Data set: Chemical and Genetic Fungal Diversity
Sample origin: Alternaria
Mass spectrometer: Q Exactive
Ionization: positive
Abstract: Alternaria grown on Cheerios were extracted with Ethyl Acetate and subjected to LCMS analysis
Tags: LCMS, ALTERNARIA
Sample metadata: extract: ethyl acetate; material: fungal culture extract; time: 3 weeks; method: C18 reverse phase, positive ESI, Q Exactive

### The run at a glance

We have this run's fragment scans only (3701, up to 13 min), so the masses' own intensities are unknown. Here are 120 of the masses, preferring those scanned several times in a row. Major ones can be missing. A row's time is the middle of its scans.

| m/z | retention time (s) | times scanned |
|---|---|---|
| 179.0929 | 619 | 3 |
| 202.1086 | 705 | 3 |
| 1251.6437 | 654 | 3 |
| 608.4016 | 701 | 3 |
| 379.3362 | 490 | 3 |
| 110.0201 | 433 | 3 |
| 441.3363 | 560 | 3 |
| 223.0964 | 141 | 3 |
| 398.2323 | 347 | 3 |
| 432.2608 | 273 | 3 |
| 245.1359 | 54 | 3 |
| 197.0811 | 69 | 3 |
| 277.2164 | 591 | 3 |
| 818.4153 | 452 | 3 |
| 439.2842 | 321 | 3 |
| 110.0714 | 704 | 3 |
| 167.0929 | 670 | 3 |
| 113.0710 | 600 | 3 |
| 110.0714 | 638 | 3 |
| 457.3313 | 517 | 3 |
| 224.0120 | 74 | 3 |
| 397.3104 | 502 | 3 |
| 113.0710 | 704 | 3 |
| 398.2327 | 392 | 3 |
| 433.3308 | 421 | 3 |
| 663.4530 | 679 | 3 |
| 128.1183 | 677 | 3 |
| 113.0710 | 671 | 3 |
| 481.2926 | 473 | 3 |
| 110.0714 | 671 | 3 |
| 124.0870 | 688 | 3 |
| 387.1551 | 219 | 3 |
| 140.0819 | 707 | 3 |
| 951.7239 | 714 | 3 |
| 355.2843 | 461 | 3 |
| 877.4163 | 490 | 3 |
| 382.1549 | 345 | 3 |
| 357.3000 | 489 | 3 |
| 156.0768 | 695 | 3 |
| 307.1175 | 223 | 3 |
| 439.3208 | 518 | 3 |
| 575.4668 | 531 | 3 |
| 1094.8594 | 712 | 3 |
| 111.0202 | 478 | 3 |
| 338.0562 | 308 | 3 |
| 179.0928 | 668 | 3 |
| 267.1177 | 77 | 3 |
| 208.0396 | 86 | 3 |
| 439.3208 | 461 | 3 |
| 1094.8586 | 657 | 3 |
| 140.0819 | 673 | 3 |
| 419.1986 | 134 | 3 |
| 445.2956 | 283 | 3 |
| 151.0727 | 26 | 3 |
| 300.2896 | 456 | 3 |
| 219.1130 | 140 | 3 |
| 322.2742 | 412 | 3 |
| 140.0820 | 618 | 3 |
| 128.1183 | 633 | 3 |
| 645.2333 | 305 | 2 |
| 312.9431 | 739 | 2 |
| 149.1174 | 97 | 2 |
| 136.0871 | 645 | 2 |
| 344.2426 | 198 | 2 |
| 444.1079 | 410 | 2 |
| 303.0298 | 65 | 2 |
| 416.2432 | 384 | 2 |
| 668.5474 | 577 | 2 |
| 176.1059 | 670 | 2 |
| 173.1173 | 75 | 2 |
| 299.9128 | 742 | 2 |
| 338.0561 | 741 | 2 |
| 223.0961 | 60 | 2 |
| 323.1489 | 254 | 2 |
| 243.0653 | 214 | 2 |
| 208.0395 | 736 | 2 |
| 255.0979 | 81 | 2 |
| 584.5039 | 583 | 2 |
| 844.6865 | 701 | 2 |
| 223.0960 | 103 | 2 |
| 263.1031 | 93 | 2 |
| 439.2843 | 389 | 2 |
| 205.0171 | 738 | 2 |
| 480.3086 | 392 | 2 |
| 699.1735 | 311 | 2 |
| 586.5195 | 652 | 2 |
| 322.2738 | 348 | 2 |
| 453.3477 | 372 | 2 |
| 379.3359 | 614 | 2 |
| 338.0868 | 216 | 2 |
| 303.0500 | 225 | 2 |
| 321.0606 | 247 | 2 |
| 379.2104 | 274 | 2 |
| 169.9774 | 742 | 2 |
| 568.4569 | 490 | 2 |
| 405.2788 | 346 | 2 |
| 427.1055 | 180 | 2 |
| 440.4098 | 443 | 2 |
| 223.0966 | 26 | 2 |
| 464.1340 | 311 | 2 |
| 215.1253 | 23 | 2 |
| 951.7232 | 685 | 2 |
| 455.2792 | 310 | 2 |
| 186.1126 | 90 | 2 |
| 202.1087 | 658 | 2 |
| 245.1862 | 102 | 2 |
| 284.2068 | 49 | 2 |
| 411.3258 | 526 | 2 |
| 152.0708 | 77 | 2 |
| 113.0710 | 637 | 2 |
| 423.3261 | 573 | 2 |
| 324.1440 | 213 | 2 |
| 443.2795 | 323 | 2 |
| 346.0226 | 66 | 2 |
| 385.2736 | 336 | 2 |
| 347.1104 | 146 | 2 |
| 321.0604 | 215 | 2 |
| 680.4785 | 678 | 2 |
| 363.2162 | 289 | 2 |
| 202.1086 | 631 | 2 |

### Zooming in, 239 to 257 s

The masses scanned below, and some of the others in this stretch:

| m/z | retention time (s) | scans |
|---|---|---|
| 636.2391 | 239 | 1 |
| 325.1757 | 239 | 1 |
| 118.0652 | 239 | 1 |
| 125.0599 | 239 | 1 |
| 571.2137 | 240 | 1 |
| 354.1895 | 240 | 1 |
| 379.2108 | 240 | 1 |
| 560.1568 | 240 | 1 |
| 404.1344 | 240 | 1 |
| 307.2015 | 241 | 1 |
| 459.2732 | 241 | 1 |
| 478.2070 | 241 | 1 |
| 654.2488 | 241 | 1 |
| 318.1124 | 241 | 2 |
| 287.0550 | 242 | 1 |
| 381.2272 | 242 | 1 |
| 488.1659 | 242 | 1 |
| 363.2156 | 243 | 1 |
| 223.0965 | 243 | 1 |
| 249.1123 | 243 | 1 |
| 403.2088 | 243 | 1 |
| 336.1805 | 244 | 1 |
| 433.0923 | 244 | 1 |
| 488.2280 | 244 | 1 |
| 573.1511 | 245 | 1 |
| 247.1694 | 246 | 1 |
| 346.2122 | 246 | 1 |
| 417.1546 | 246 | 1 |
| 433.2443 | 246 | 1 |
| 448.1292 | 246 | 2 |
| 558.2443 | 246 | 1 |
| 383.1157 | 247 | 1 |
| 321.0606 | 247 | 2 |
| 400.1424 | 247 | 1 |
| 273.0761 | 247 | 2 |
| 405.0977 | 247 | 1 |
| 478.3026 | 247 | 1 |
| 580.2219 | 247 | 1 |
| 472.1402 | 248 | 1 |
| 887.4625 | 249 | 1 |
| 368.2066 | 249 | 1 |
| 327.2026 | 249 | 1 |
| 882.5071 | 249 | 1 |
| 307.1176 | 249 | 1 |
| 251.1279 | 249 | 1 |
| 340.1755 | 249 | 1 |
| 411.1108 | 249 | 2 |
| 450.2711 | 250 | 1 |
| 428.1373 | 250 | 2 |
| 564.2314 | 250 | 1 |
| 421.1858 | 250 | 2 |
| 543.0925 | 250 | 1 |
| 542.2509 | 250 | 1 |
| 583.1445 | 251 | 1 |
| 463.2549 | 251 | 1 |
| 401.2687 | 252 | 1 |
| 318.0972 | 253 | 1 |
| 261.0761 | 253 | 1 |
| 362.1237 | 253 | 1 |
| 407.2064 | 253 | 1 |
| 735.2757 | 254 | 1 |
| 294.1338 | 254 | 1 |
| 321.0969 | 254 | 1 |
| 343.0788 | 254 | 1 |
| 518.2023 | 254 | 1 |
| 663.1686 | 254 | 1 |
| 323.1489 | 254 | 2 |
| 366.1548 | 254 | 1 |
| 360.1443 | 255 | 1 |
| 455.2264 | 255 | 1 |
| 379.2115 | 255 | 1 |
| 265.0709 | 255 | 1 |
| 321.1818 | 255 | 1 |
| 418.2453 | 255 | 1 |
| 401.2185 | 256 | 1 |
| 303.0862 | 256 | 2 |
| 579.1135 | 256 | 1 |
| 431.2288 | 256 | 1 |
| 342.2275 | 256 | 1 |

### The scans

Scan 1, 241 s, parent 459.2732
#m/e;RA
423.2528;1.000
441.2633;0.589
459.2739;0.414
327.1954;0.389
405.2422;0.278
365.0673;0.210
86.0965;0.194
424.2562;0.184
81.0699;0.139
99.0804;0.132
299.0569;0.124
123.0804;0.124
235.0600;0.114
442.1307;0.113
Losses from the precursor: H2O to 441.2633, 2 H2O to 423.2528, 3 H2O to 405.2422. Small ions: 123.0804 C8H11O+, 99.0804 C6H11O+, 86.0965 C5H12N+, 81.0699 C6H9+. Formula: undetermined. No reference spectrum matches.

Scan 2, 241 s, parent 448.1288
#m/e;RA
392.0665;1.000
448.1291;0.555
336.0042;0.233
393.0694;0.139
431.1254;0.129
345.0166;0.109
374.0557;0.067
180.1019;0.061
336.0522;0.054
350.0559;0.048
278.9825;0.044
Losses from the precursor: C4H8 to 392.0665. Ranked ion formulas (unconfirmed): C18H28NO8P2+ 0.59. If C18H28NO8P2+: assigned ions: 392.0665 C14H20NO8P2+, 374.0557 C14H18NO7P2+, 350.0559 C12H18NO7P2+, 336.0042 C10H12NO8P2+, 278.9825 C8H9O7P2+, 180.1019 C10H14NO2+. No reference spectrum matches.

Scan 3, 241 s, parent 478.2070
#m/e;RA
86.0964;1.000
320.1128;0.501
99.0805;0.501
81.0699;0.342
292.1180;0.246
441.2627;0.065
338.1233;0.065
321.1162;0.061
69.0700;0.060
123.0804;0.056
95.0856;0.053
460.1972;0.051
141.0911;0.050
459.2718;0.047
The ion is best explained as C24H32NO9+.
Fragment ions: 69.0700: C5H9+; 81.0699: C6H9+; 86.0964: C5H12N+; 95.0856: C7H11+; 99.0805: C6H11O+; 123.0804: C8H11O+; 141.0911: C8H13O2+; 292.1180: C15H18NO5+; 320.1128: C16H18NO6+; 338.1233: C16H20NO7+; 460.1972: C24H30NO8+

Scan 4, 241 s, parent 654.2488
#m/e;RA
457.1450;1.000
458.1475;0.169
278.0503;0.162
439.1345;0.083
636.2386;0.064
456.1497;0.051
Formula: undetermined. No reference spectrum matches.

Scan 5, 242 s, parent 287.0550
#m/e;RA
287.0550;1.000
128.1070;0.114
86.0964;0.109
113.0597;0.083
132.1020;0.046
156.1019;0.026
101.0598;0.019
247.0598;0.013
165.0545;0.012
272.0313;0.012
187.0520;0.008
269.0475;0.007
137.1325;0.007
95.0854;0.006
Small ions: 132.1020 C6H14NO2+, 101.0598 C5H9O2+, 86.0964 C5H12N+. Formula: undetermined. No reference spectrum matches.

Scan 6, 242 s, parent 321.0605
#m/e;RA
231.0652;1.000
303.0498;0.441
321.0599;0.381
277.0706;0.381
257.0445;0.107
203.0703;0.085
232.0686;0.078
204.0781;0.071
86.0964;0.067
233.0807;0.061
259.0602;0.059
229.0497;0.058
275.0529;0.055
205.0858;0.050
Tentatively alternarian acid, COc1cc(O)c(C(=O)O)c(-c2c(C)cc(C(=O)O)oc2=O)c1 or a related isomer (C15H12O8, [M+H]+).
Fragment ions: 203.0703: C12H11O3+; 205.0858: C12H13O3+; 229.0497: C13H9O4+; 231.0652: C13H11O4+; 233.0807: C13H13O4+; 257.0445: C14H9O5+; 259.0602: C14H11O5+; 277.0706: C14H13O6+; 303.0498: C15H11O7+; 321.0599: C15H13O8+ precursor
Candidates for C15H12O8 [M+H]+, with the chance of each: alternarian acid, COc1cc(O)c(C(=O)O)c(-c2c(C)cc(C(=O)O)oc2=O)c1, p=10%; Alternatain B, COc1cc(O)c(C(=O)O)c(-c2cc(=O)oc(C(=O)O)c2C)c1, p=5%; none of these, p=85%

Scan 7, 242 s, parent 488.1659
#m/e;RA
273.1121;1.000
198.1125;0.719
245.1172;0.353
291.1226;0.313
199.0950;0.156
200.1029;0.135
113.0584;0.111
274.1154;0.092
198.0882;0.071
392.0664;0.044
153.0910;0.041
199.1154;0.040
Ranked ion formulas (unconfirmed): C23H26N3O9+ 0.33. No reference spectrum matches.

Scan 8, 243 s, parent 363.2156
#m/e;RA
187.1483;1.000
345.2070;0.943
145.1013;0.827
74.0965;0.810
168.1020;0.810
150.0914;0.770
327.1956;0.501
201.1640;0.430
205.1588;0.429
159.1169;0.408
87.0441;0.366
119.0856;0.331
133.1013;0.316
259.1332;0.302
Losses from the precursor: 2 H2O to 327.1956. Small ions: 159.1169 C12H15+, 150.0914 C9H12NO+, 145.1013 C11H13+, 133.1013 C10H13+, 119.0856 C9H11+, 87.0441 C4H7O2+, 74.0965 C4H12N+. Formula: undetermined. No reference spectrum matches.

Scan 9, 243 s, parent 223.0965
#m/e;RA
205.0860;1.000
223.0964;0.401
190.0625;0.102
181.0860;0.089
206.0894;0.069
C12H15O4+; most likely C12H14O4 as [M+H]+. No structure assigned.
Fragment ions: 181.0860: C10H13O3+; 190.0625: C11H10O3+•; 205.0860: C12H13O3+; 223.0964: C12H15O4+ precursor

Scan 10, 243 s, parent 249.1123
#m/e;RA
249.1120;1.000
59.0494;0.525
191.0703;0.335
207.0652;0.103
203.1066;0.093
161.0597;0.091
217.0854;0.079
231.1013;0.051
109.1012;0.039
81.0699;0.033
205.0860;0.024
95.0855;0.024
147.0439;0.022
Ion formula C14H17O4+; adduct and structure open.
Fragment ions: 59.0494: C3H7O+; 81.0699: C6H9+; 95.0855: C7H11+; 109.1012: C8H13+; 147.0439: C9H7O2+; 161.0597: C10H9O2+; 191.0703: C11H11O3+; 203.1066: C13H15O2+; 205.0860: C12H13O3+; 207.0652: C11H11O4+; 217.0854: C13H13O3+; 231.1013: C14H15O3+; 249.1120: C14H17O4+ precursor

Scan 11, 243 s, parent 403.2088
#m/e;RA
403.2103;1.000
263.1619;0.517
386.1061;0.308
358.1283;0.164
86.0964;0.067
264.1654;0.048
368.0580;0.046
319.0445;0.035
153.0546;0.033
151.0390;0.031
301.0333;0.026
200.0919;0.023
Small ions: 153.0546 C8H9O3+, 86.0964 C5H12N+. Formula: undetermined. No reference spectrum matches.

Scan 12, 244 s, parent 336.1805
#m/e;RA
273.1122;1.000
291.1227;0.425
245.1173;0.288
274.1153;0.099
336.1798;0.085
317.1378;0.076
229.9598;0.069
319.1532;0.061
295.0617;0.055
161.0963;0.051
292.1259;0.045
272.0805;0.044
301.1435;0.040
C18H26NO5+; most likely C18H22O5 as [M+NH4]+. No structure assigned.
Fragment ions: 161.0963: C11H13O+; 245.1173: C15H17O3+; 273.1122: C16H17O4+; 291.1227: C16H19O5+; 301.1435: C18H21O4+; 319.1532: C18H23O5+; 336.1798: C18H26NO5+ precursor

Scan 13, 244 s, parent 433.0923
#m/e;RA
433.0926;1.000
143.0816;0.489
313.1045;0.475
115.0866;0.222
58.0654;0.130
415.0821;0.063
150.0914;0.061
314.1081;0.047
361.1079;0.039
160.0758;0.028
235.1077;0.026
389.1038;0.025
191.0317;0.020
Ion formula C19H22NaO8S+; adduct and structure open. This ion alone may not settle the call.

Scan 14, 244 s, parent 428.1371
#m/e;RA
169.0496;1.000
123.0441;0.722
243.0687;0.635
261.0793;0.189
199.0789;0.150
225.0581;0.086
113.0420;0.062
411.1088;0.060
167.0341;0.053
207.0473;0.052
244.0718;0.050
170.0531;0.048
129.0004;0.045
C19H26NO8S+; most likely C19H22O8S as [M+NH4]+. No structure assigned.
Fragment ions: 113.0420: C6H9S+; 123.0441: C7H7O2+; 129.0004: C5H5O2S+; 167.0341: C8H7O4+; 169.0496: C8H9O4+; 199.0789: C10H15O2S+; 207.0473: C11H11O2S+; 225.0581: C11H13O3S+; 243.0687: C11H15O4S+; 261.0793: C11H17O5S+
Candidates for C19H22O8S [M+NH4]+, with the chance of each: Cyclothiocurvularin A, CC1CCCC2SCC(O)(C(=O)O)C2C(=O)c2c(O)cc(O)cc2CC(=O)O1, p=9%; CC1CCCC(SCC(=O)C(=O)O)CC(=O)c2c(O)cc(O)cc2CC(=O)O1 (in silico), p=4%; none of these, p=87%

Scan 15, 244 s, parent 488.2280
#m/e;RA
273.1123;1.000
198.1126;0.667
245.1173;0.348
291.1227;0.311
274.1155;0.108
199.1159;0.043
Tentative composition C26H34NO8+.
Fragment ions: 198.1126: C10H16NO3+; 245.1173: C15H17O3+; 273.1123: C16H17O4+; 291.1227: C16H19O5+

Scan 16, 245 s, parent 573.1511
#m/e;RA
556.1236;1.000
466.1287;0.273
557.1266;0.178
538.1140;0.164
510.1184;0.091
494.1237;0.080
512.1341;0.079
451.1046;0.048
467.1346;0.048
C30H25N2O10+; most likely C30H21NO10 as [M+NH4]+. No structure assigned.
Fragment ions: 466.1287: C28H20NO6+; 494.1237: C29H20NO7+; 510.1184: C29H20NO8+; 512.1341: C29H22NO8+; 538.1140: C30H20NO9+; 556.1236: C30H22NO10+

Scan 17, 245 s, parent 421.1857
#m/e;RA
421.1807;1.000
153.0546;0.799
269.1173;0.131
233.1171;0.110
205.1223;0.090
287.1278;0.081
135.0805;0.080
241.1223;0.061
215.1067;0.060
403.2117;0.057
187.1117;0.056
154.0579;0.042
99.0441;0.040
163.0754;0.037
Ranked ion formulas (unconfirmed): C22H29O8+ 0.77. If C22H29O8+: fragments: 287.1278 C17H19O4+, 269.1173 C17H17O3+, 241.1223 C16H17O2+, 233.1171 C14H17O3+, 215.1067 C14H15O2+, 205.1223 C13H17O2+, 187.1117 C13H15O+, 163.0754 C10H11O2+, 153.0546 C8H9O3+, 135.0805 C9H11O+, 99.0441 C5H7O2+. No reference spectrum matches.

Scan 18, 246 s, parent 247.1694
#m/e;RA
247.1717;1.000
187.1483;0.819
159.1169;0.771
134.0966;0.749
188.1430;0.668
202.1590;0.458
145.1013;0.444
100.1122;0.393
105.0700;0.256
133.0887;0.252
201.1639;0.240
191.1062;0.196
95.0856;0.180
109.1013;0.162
Losses from the precursor: CH2O2 to 201.1639, C4H8 to 191.1062, C2H4O2 to 187.1483. Small ions: 159.1169 C12H15+, 145.1013 C11H13+, 109.1013 C8H13+, 105.0700 C8H9+, 100.1122 C6H14N+, 95.0856 C7H11+. Formula: undetermined. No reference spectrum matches.

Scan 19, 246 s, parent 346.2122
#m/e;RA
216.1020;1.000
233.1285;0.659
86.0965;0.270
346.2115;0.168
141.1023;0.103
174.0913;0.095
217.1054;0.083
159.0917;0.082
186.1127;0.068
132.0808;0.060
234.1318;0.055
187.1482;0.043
Tentatively CCOC(=O)C(Cc1c[nH]c2ccccc12)NC(=O)C(N)CC(C)C or a related isomer (C19H27N3O3, [M+H]+). Likely class: Carboxylic acids and derivatives.
Fragment ions: 86.0965: C5H12N+; 132.0808: C9H10N+; 141.1023: C7H13N2O+; 159.0917: C10H11N2+; 174.0913: C11H12NO+; 186.1127: C9H16NO3+; 187.1482: C14H19+; 216.1020: C13H14NO2+; 233.1285: C13H17N2O2+; 346.2115: C19H28N3O3+ precursor

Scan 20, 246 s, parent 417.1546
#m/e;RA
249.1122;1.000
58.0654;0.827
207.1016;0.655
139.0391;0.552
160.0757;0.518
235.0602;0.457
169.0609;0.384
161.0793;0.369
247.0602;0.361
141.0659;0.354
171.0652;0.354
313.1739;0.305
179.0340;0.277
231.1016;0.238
Small ions: 171.0652 C8H11O4+, 169.0609 C7H9N2O3+, 141.0659 C6H9N2O2+, 139.0391 C7H7O3+, 58.0654 C3H8N+. Formula: undetermined. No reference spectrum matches.

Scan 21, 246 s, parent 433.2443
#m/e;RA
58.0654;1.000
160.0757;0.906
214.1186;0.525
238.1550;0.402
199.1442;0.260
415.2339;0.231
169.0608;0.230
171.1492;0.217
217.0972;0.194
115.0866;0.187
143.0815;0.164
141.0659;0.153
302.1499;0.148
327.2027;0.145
Tentatively CC(C)CC1NC(=O)C(C)N(C)C(=O)CNC(=O)C(C(O)c2ccccc2)N(C)C1=O or a related isomer (C22H32N4O5, [M+H]+). Likely class: Carboxylic acids and derivatives.
Fragment ions: 58.0654: C3H8N+; 115.0866: C5H11N2O+; 141.0659: C6H9N2O2+; 143.0815: C6H11N2O2+; 160.0757: C10H10NO+; 169.0608: C7H9N2O3+; 171.1492: C9H19N2O+; 199.1442: C10H19N2O2+; 214.1186: C9H16N3O3+; 217.0972: C12H13N2O2+; 238.1550: C12H20N3O2+; 302.1499: C16H20N3O3+; 327.2027: C15H27N4O4+; 415.2339: C22H31N4O4+

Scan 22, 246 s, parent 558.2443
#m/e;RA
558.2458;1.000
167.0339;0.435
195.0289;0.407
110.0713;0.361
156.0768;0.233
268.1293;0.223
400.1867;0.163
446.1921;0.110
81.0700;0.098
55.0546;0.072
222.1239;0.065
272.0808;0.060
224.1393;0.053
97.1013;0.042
Ranked ion formulas (unconfirmed): C28H36N3O9+ 0.55. If right, neutral C28H35N3O9, [M+H]+. If C28H36N3O9+: assigned product ions: 446.1921 C22H28N3O7+, 400.1867 C21H26N3O5+, 268.1293 C12H18N3O4+, 224.1393 C11H18N3O2+, 222.1239 C11H16N3O2+, 195.0289 C9H7O5+, 167.0339 C8H7O4+, 156.0768 C6H10N3O2+, 110.0713 C5H8N3+, 97.1013 C7H13+, 81.0700 C6H9+, 55.0546 C4H7+. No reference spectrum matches.

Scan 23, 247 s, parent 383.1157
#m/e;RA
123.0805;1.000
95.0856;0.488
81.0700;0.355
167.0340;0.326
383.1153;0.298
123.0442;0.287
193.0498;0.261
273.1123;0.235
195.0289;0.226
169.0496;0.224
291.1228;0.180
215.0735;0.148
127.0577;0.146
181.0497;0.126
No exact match. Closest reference: Sumalarin C, CC1CCCC(SCC(O)C(=O)O)CC(=O)c2c(O)cc(O)cc2CC(=O)O1 ([M+H]+ 413.1265), shifted by -30.0106 (-CH2O). So [M+H]+ of C18H22O7S. Treat the relationship as a lead only.
Fragment ions: 81.0700: C6H9+; 95.0856: C7H11+; 123.0442: C7H7O2+; 123.0805: C8H11O+; 167.0340: C8H7O4+; 169.0496: C8H9O4+; 181.0497: C9H9O4+; 193.0498: C10H9O4+; 195.0289: C9H7O5+; 215.0735: C10H15O3S+; 273.1123: C16H17O4+; 291.1228: C16H19O5+; 383.1153: C18H23O7S+ precursor

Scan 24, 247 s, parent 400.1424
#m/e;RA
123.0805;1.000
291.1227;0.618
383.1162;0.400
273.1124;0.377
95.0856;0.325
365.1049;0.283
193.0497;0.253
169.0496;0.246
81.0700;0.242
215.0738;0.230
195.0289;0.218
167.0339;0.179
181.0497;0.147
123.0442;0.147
Appears at about the same time as scan 23, and the two masses fit one molecule, C18H22O7S, as [M+H]+ there and [M+NH4]+ here. The ion is then C18H26NO7S+.
Fragment ions: 81.0700: C6H9+; 95.0856: C7H11+; 123.0442: C7H7O2+; 123.0805: C8H11O+; 167.0339: C8H7O4+; 169.0496: C8H9O4+; 181.0497: C9H9O4+; 193.0497: C10H9O4+; 195.0289: C9H7O5+; 215.0738: C10H15O3S+; 273.1124: C16H17O4+; 291.1227: C16H19O5+; 365.1049: C18H21O6S+; 383.1162: C18H23O7S+
Candidates for C18H22O7S [M+NH4]+, with the chance of each: CC1CCCC(SCC(=O)O)CC(=O)c2c(O)cc(O)cc2CC(=O)O1 (in silico), p=16%; none of these, p=84%

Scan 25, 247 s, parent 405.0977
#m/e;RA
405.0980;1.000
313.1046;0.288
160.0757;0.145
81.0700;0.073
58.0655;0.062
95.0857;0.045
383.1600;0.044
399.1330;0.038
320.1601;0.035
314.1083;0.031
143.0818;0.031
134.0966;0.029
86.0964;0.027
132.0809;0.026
Elutes with scan 23, and the two masses fit one molecule, C18H22O7S, as [M+H]+ there and [M+Na]+ here. So this ion is probably C18H22NaO7S+.

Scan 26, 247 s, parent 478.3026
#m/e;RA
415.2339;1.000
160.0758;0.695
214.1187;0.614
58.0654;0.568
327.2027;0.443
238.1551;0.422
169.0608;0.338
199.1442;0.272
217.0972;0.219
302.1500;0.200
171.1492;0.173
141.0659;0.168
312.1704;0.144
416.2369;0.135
Small ions: 171.1492 C9H19N2O+, 169.0608 C7H9N2O3+, 141.0659 C6H9N2O2+, 58.0654 C3H8N+. Ranked ion formulas (unconfirmed): C24H40N5O5+ 0.26. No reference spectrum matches.

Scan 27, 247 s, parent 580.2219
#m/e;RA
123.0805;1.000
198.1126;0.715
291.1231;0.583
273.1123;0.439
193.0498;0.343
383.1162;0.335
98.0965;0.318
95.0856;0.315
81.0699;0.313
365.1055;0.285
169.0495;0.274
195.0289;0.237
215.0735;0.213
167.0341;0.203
Small ions: 169.0495 C8H9O4+, 123.0805 C8H11O+, 98.0965 C6H12N+, 95.0856 C7H11+, 81.0699 C6H9+. Ranked ion formulas (unconfirmed): C22H39NNaO15+ 0.35. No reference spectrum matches.

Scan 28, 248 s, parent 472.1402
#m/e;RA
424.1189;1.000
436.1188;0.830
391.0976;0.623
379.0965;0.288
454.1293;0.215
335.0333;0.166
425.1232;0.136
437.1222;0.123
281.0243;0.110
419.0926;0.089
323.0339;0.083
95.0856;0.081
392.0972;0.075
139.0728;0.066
Losses from the precursor: H2O to 454.1293, 2 H2O to 436.1188. Small ions: 95.0856 C7H11+. Formula: undetermined. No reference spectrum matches.

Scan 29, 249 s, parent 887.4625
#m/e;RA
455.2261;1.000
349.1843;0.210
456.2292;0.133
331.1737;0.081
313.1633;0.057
Elutes with scan 21, and together they fit one molecule, C22H32N4O5, as [M+H]+ there and [2M+Na]+ here. Tentatively CC(C)CC1NC(=O)C(C)N(C)C(=O)CNC(=O)C(C(O)c2ccccc2)N(C)C1=O or a related isomer (C22H32N4O5, [2M+Na]+). This ion alone may not settle the call.

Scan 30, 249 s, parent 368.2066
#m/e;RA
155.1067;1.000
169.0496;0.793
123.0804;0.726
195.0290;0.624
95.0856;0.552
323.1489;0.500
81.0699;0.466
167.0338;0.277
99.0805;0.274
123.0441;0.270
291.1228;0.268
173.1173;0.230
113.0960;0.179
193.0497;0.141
Tentative composition C19H30NO6+.
Fragment ions: 81.0699: C6H9+; 95.0856: C7H11+; 99.0805: C6H11O+; 113.0960: C7H13O+; 123.0441: C7H7O2+; 123.0804: C8H11O+; 155.1067: C9H15O2+; 167.0338: C8H7O4+; 169.0496: C8H9O4+; 173.1173: C9H17O3+; 193.0497: C10H9O4+; 195.0290: C9H7O5+; 291.1228: C16H19O5+; 323.1489: C17H23O6+

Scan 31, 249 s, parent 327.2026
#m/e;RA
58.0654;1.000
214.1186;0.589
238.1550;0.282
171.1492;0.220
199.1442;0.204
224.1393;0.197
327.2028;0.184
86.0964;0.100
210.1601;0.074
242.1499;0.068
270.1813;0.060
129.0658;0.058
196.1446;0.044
C15H27N4O4+; most likely C15H26N4O4 as [M+H]+. No structure assigned. Likely class: Carboxylic acids and derivatives.
Fragment ions: 58.0654: C3H8N+; 86.0964: C5H12N+; 129.0658: C5H9N2O2+; 171.1492: C9H19N2O+; 196.1446: C10H18N3O+; 199.1442: C10H19N2O2+; 210.1601: C11H20N3O+; 214.1186: C9H16N3O3+; 224.1393: C11H18N3O2+; 238.1550: C12H20N3O2+; 242.1499: C11H20N3O3+; 270.1813: C13H24N3O3+; 327.2028: C15H27N4O4+ precursor

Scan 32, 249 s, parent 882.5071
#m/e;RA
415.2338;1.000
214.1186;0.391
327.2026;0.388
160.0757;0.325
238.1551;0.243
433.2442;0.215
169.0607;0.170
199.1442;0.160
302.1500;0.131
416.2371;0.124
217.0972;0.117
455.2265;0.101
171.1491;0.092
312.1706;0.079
Appears at about the same time as scan 21, and the two masses fit one molecule, C22H32N4O5, as [M+H]+ there and [2M+NH4]+ here. The ion is then C44H68N9O10+.
Fragment ions: 160.0757: C10H10NO+; 169.0607: C7H9N2O3+; 171.1491: C9H19N2O+; 199.1442: C10H19N2O2+; 214.1186: C9H16N3O3+; 217.0972: C12H13N2O2+; 238.1551: C12H20N3O2+; 302.1500: C16H20N3O3+; 312.1706: C18H22N3O2+; 327.2026: C15H27N4O4+

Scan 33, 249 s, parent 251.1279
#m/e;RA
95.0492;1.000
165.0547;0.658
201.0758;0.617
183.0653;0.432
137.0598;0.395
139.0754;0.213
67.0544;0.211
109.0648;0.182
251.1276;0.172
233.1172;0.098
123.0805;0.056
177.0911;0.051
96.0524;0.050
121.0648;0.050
C14H19O4+; most likely C14H18O4 as [M+H]+. No structure assigned.
Fragment ions: 67.0544: C5H7+; 95.0492: C6H7O+; 109.0648: C7H9O+; 121.0648: C8H9O+; 123.0805: C8H11O+; 137.0598: C8H9O2+; 139.0754: C8H11O2+; 165.0547: C9H9O3+; 177.0911: C11H13O2+; 183.0653: C9H11O4+; 233.1172: C14H17O3+; 251.1276: C14H19O4+ precursor

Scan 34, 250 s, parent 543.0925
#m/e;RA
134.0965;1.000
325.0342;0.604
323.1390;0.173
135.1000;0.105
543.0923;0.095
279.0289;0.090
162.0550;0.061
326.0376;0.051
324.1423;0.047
Ion formula C29H19O11+; adduct and structure open. This scan alone may not settle the call. Some main peaks are unassigned, so the spectrum may be mixed.

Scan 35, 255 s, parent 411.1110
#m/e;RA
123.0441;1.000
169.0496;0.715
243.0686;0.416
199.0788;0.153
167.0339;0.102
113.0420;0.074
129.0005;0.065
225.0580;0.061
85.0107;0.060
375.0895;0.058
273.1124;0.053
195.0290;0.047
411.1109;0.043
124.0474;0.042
Comes out with scan 14, and the two masses fit one molecule, C19H22O8S, as [M+NH4]+ there and [M+H]+ here. So this ion is probably C19H23O8S+.
Fragment ions: 85.0107: C4H5S+; 113.0420: C6H9S+; 123.0441: C7H7O2+; 129.0005: C5H5O2S+; 167.0339: C8H7O4+; 169.0496: C8H9O4+; 195.0290: C9H7O5+; 199.0788: C10H15O2S+; 225.0580: C11H13O3S+; 243.0686: C11H15O4S+; 273.1124: C16H17O4+; 375.0895: C19H19O6S+; 411.1109: C19H23O8S+ precursor

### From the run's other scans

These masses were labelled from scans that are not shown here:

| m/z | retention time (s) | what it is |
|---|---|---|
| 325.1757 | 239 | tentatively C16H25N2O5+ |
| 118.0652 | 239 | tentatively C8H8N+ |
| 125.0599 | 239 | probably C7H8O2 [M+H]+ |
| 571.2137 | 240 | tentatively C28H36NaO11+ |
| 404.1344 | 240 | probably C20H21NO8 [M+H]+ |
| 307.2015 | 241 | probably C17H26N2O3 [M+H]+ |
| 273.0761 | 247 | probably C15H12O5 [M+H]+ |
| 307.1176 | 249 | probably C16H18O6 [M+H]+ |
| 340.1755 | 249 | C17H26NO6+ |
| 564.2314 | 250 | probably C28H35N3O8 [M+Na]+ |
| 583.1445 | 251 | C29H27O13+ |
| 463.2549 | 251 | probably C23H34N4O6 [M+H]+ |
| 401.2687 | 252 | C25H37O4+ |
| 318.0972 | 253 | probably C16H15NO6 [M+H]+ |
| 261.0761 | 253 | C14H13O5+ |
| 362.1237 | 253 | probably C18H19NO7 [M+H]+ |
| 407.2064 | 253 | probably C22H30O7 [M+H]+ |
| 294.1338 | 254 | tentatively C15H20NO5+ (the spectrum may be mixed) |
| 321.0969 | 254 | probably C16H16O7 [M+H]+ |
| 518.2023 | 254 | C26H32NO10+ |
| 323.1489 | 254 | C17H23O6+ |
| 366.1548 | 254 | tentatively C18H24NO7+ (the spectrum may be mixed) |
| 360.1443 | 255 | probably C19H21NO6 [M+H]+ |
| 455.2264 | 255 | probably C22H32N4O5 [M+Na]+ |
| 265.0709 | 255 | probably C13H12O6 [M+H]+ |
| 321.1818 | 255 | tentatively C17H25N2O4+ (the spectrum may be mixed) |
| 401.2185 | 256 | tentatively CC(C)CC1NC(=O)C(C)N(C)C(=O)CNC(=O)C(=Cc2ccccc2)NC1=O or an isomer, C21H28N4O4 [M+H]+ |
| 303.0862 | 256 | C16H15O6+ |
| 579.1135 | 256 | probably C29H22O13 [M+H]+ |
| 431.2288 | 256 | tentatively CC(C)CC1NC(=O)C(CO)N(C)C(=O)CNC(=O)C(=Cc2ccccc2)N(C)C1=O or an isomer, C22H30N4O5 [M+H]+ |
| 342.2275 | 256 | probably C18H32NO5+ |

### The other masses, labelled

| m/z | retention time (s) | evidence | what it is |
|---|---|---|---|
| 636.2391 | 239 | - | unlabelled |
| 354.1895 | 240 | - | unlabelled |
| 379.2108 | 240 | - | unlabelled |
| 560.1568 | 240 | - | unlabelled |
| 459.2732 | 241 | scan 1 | unlabelled |
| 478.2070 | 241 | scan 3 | C24H32NO9+ |
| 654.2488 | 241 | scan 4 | unlabelled |
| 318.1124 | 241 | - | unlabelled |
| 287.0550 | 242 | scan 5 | unlabelled |
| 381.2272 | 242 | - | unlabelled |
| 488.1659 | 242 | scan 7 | unlabelled |
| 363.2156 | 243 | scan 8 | unlabelled |
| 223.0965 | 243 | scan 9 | probably C12H14O4 [M+H]+ |
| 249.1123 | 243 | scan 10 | C14H17O4+ |
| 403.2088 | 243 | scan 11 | unlabelled |
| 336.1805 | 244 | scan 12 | probably C18H22O5 [M+NH4]+ |
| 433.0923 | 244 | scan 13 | probably C19H22NaO8S+ |
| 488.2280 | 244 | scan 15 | tentatively C26H34NO8+ |
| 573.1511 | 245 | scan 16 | probably C30H21NO10 [M+NH4]+ |
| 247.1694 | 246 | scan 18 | unlabelled |
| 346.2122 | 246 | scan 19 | tentatively CCOC(=O)C(Cc1c[nH]c2ccccc12)NC(=O)C(N)CC(C)C or an isomer, C19H27N3O3 [M+H]+ |
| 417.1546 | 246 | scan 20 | unlabelled |
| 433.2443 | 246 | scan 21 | tentatively CC(C)CC1NC(=O)C(C)N(C)C(=O)CNC(=O)C(C(O)c2ccccc2)N(C)C1=O or an isomer, C22H32N4O5 [M+H]+ |
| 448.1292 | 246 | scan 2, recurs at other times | unlabelled (perhaps background, or a peak's tail) |
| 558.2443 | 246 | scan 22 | unlabelled |
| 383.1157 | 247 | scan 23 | probably C18H22O7S [M+H]+ |
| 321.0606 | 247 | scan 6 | tentatively alternarian acid or an isomer, C15H12O8 [M+H]+ |
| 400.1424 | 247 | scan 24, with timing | probably [M+NH4]+ of the molecule that gives 383.1157 (C18H22O7S) |
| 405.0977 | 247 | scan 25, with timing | probably [M+Na]+ of the molecule that gives 383.1157 (C18H22O7S) |
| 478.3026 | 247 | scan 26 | unlabelled |
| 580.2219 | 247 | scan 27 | unlabelled |
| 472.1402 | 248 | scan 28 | unlabelled |
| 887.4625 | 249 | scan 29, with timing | probably [2M+Na]+ of the molecule that gives 433.2443 (C22H32N4O5) |
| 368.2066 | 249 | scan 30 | tentatively C19H30NO6+ |
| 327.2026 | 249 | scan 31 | probably C15H26N4O4 [M+H]+ |
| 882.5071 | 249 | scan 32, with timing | probably [2M+NH4]+ of the molecule that gives 433.2443 (C22H32N4O5) |
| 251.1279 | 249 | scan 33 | probably C14H18O4 [M+H]+ |
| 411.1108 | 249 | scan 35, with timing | probably [M+H]+ of the molecule that gives 428.1373 (C19H22O8S) |
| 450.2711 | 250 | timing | probably [M+NH4]+ of the molecule that gives 433.2443 (C22H32N4O5) |
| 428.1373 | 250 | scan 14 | probably C19H22O8S [M+NH4]+ |
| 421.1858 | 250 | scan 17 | unlabelled |
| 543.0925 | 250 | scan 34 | probably C29H19O11+ (the spectrum may be mixed) |
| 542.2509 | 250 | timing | probably [M+H]+ of the molecule that gives 564.2314 (C28H35N3O8) |
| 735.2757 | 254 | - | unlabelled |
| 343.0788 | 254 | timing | probably [M+Na]+ of the molecule that gives 321.0969 (C16H16O7) |
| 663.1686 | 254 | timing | probably [2M+Na]+ of the molecule that gives 321.0969 (C16H16O7) |
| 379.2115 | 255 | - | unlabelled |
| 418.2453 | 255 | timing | probably [M+NH4]+ of the molecule that gives 401.2185 (C21H28N4O4) |

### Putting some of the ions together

- At 246 s, 4 masses probably come from one molecule, tentatively CC(C)CC1NC(=O)C(C)N(C)C(=O)CNC(=O)C(C(O)c2ccccc2)N(C)C1=O or an isomer (C22H32N4O5): 433.2443 [M+H]+, 450.2711 [M+NH4]+, 887.4625 [2M+Na]+ and 882.5071 [2M+NH4]+.
- At 247 s, 3 masses probably come from one molecule, C18H22O7S: 383.1157 [M+H]+, 405.0977 [M+Na]+ and 400.1424 [M+NH4]+.
- At 250 s, 2 masses probably come from one molecule, C19H22O8S: 428.1373 [M+NH4]+ and 411.1108 [M+H]+.
- At 250 s, 2 masses probably come from one molecule, C28H35N3O8: 564.2314 [M+Na]+ and 542.2509 [M+H]+.
- At 254 s, 3 masses probably come from one molecule, C16H16O7: 321.0969 [M+H]+, 343.0788 [M+Na]+ and 663.1686 [2M+Na]+.
- At 256 s, 2 masses probably come from one molecule, tentatively CC(C)CC1NC(=O)C(C)N(C)C(=O)CNC(=O)C(=Cc2ccccc2)NC1=O or an isomer (C21H28N4O4): 401.2185 [M+H]+ and 418.2453 [M+NH4]+.